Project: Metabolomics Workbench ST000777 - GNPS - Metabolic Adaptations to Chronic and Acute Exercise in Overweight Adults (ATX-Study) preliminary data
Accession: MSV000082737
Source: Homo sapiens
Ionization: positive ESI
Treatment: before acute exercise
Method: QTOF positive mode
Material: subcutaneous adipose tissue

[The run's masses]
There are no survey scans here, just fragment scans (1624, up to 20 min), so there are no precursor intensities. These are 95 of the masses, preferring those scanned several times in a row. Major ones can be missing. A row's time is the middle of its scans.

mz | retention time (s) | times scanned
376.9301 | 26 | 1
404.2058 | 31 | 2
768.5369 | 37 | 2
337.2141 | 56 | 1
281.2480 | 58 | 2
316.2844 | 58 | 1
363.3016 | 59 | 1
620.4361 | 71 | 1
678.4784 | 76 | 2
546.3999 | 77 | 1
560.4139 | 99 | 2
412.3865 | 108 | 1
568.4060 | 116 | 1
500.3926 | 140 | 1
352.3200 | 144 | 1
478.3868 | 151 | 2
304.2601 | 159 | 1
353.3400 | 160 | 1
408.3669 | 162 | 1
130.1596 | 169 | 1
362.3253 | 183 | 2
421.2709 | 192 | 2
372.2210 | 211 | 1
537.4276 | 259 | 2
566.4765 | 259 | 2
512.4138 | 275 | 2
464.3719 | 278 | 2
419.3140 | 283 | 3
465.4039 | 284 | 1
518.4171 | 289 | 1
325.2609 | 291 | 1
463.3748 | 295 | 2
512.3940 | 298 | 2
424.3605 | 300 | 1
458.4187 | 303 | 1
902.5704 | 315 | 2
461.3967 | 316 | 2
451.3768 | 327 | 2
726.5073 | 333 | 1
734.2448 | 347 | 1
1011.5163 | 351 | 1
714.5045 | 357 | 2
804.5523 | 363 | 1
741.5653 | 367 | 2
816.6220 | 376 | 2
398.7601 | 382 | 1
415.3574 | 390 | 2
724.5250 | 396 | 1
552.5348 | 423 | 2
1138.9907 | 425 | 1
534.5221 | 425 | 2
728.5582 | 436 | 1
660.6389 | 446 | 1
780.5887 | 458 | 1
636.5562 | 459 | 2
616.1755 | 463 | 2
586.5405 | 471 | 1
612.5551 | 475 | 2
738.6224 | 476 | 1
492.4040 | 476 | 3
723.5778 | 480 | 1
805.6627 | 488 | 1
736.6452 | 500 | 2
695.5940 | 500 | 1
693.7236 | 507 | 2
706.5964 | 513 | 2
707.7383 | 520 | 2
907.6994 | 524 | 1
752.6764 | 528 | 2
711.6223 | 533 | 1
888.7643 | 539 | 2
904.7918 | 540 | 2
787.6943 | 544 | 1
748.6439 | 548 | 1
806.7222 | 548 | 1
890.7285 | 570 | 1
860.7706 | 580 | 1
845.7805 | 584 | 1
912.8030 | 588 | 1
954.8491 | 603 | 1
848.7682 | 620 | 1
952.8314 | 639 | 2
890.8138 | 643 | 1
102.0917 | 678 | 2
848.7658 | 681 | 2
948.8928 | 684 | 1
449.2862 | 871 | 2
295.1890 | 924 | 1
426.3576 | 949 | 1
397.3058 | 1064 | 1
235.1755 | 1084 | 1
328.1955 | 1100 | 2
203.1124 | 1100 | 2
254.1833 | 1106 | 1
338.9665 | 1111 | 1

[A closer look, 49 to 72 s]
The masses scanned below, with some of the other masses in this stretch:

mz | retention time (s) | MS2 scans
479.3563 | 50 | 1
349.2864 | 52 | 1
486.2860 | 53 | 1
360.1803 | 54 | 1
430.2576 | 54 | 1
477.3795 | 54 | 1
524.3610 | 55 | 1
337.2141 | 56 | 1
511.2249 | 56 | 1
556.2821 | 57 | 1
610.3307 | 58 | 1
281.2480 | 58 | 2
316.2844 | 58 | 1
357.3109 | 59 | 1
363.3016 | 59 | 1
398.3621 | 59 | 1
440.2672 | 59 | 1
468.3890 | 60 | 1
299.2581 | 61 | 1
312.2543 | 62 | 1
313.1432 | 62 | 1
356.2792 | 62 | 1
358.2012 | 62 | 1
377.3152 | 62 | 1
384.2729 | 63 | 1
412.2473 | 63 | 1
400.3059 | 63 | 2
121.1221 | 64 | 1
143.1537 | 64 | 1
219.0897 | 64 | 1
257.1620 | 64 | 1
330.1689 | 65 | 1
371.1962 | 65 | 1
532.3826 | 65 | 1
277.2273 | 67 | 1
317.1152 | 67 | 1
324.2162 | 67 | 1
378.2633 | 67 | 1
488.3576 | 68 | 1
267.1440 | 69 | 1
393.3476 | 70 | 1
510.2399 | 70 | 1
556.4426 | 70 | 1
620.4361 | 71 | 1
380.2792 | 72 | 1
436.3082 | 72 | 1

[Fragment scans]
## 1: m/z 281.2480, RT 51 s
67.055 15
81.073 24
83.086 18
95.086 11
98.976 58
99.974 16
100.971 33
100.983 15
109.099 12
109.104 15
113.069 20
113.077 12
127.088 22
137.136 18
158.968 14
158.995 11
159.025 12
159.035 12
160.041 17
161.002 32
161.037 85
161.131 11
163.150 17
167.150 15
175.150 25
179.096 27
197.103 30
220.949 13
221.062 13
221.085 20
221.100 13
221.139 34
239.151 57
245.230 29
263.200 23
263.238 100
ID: Precursor loses H2O to 263.238. Small ions: 163.150 C12H19+, 95.086 C7H11+, 83.086 C6H11+, 67.055 C5H7+.

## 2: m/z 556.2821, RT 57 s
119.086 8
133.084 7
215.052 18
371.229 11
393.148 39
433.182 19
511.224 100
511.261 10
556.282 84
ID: Precursor loses CH3NO to 511.261, C2H7N to 511.224. Small ions: 119.086 C9H11+.

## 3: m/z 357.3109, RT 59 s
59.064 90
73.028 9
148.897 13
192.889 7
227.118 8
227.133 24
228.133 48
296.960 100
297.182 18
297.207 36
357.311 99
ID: The ion is C20H41N2O3+. This ion alone may not settle the call.

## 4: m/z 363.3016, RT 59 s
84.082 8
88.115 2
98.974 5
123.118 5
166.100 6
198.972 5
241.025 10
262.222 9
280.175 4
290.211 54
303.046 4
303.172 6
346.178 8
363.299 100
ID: Ion C22H39N2O2+, likely [M+H]+ of C22H38N2O2; structure open. A better scan would help confirm this. (p = 0.87)

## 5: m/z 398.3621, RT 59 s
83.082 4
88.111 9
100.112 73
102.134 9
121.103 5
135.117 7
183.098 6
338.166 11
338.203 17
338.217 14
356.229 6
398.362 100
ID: Ion formula probably C24H48NO3+. (p = 0.84)

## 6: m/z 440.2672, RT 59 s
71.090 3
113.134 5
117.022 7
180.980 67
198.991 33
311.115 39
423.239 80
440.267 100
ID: Likely Docusate, CCCCC(CC)COC(=O)CC(C(=O)OCC(CC)CCCC)S(=O)(=O)O (C20H38O7S, [M+NH4]+). (p = 0.77). Class: Fatty Acyls.
Ranked candidates for C20H38O7S [M+NH4]+: Docusate, CCCCC(CC)COC(=O)CC(C(=O)OCC(CC)CCCC)S(=O)(=O)O 77%; 1,4-dioctoxy-1,4-dioxobutane-2-sulfonic acid, CCCCCCCCOC(=O)CC(C(=O)OCCCCCCCC)S(=O)(=O)O 4%; other 19%

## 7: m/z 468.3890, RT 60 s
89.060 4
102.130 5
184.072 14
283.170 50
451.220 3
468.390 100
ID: The ion is C24H54NO7+. A better scan would help confirm this.

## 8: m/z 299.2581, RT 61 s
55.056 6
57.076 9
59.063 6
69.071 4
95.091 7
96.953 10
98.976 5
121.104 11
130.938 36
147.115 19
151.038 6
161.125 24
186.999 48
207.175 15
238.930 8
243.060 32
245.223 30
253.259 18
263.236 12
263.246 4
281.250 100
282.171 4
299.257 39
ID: The ion is C18H35O3+. A better scan would help confirm this.

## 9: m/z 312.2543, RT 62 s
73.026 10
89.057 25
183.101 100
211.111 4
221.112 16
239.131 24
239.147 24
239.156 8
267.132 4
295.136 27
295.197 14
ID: Ion formula probably C18H34NO3+. A better scan would help confirm this.

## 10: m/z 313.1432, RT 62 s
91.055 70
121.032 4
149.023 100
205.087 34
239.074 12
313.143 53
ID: [M+H]+ of C19H20O4; probably Benzyl butyl phthalate, CCCCOC(=O)c1ccccc1C(=O)OCc1ccccc1 or a near isomer. (p = 0.81). Class: Benzene and substituted derivatives.
Ranked candidates for C19H20O4 [M+H]+: Benzyl butyl phthalate, CCCCOC(=O)c1ccccc1C(=O)OCc1ccccc1 45%; other 55%

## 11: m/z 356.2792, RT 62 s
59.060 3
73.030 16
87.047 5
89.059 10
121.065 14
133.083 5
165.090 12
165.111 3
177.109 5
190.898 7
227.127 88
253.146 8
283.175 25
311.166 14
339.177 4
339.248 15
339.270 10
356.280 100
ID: [M+NH4]+ of C20H34O4; a weak lead is CC(C)(C)CC(C)(C)c1ccc(OCCOCCOCCO)cc1 or something close to it. (p = 0.52).
Ranked candidates for C20H34O4 [M+NH4]+: CC(C)(C)CC(C)(C)c1ccc(OCCOCCOCCO)cc1 40%; other 60%

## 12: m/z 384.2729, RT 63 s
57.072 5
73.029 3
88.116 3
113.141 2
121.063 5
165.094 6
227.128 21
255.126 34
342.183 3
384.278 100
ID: Ion formula probably C21H38NO5+. A better scan would help confirm this.

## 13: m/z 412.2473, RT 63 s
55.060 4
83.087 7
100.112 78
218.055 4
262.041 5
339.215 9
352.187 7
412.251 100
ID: Ion formula probably C25H34NO4+. A better scan would help confirm this. (p = 0.82)

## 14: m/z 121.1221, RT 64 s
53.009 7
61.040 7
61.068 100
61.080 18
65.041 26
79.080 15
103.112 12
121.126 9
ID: Ion formula probably C6H17O2+. Some main peaks are unassigned, so the spectrum may be mixed.

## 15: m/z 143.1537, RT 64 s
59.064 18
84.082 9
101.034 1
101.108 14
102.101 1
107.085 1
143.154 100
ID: Ion C8H19N2+, likely [M+H]+ of C8H18N2; structure open.

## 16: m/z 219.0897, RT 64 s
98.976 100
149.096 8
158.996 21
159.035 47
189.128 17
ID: Reads as metal adduct ion. (p = 0.71)

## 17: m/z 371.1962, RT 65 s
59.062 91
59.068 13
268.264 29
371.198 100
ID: The ion is C21H27N2O4+. This ion alone may not settle the call.

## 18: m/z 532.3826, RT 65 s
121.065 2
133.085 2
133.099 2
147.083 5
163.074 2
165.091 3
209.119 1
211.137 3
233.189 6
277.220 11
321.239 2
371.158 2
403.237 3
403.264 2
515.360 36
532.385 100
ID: Likely CC(C)(C)CC(C)(C)c1ccc(OCCOCCOCCOCCOCCOCCOCCO)cc1 (C28H50O8, [M+NH4]+). (p = 0.71). Class: Benzene and substituted derivatives.
Ranked candidates for C28H50O8 [M+NH4]+: CC(C)(C)CC(C)(C)c1ccc(OCCOCCOCCOCCOCCOCCOCCO)cc1 71%; CCCCCC(C)(C)c1ccc(OCCOCCOCCOCCOCCOCCOCCO)cc1 3%; other 26%

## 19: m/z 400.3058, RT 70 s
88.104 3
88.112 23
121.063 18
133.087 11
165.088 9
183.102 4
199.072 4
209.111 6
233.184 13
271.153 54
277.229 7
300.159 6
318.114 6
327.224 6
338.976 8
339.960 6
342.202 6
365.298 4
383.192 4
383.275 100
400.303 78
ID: The ion is C22H42NO5+. A better scan would help confirm this.

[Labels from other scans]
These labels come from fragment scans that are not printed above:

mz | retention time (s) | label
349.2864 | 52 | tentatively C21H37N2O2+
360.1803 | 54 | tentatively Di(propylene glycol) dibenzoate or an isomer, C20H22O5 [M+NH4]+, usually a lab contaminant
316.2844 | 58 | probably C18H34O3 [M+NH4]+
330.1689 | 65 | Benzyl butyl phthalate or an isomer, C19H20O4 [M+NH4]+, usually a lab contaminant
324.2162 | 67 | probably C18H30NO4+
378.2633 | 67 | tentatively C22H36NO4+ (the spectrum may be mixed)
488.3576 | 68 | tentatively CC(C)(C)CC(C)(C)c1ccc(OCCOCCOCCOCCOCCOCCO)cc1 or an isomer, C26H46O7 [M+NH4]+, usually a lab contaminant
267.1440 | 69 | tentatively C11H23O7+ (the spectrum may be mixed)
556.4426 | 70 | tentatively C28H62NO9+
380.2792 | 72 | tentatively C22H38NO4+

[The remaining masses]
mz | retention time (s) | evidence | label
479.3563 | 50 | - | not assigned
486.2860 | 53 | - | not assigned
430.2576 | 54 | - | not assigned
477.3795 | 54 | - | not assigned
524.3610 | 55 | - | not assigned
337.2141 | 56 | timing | probably [M+K]+ of the molecule that gives 316.2844 (C18H34O3)
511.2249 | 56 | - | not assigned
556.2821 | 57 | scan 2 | not assigned
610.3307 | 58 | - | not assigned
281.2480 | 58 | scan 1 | not assigned
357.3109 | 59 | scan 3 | probably C20H41N2O3+
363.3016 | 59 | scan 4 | probably C22H38N2O2 [M+H]+
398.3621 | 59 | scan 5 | tentatively C24H48NO3+
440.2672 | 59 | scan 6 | likely Docusate, C20H38O7S [M+NH4]+, usually a lab contaminant
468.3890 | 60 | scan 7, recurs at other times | probably C24H54NO7+ (perhaps background, or a peak's tail)
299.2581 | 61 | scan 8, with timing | probably [M+H]+ of the molecule that gives 316.2844 (C18H34O3)
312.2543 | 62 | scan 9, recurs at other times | tentatively C18H34NO3+ (perhaps background, or a peak's tail)
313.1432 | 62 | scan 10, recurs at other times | likely Benzyl butyl phthalate or an isomer, C19H20O4 [M+H]+, usually a lab contaminant (perhaps background, or a peak's tail)
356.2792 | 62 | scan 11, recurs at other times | tentatively CC(C)(C)CC(C)(C)c1ccc(OCCOCCOCCO)cc1 or an isomer, C20H34O4 [M+NH4]+, usually a lab contaminant (perhaps background, or a peak's tail)
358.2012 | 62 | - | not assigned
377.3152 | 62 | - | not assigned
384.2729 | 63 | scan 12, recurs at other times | tentatively C21H38NO5+ (perhaps background, or a peak's tail)
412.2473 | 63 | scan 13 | tentatively C25H34NO4+
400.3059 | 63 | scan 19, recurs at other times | probably C22H42NO5+ (perhaps background, or a peak's tail)
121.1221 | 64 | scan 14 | tentatively C6H17O2+ (the spectrum may be mixed)
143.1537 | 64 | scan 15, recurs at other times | probably C8H18N2 [M+H]+ (perhaps background, or a peak's tail)
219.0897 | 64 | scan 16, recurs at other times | probably a metal adduct ion (perhaps background, or a peak's tail)
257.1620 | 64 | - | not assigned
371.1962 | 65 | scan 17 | probably C21H27N2O4+
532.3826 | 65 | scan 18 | likely CC(C)(C)CC(C)(C)c1ccc(OCCOCCOCCOCCOCCOCCOCCO)cc1, C28H50O8 [M+NH4]+, usually a lab contaminant
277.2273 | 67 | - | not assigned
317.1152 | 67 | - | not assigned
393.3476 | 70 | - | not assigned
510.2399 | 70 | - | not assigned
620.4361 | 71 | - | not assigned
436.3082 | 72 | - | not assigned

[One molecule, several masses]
- At 58 s, 3 masses probably come from one molecule, C18H34O3: 316.2844 [M+NH4]+, 299.2581 [M+H]+ and 337.2141 [M+K]+.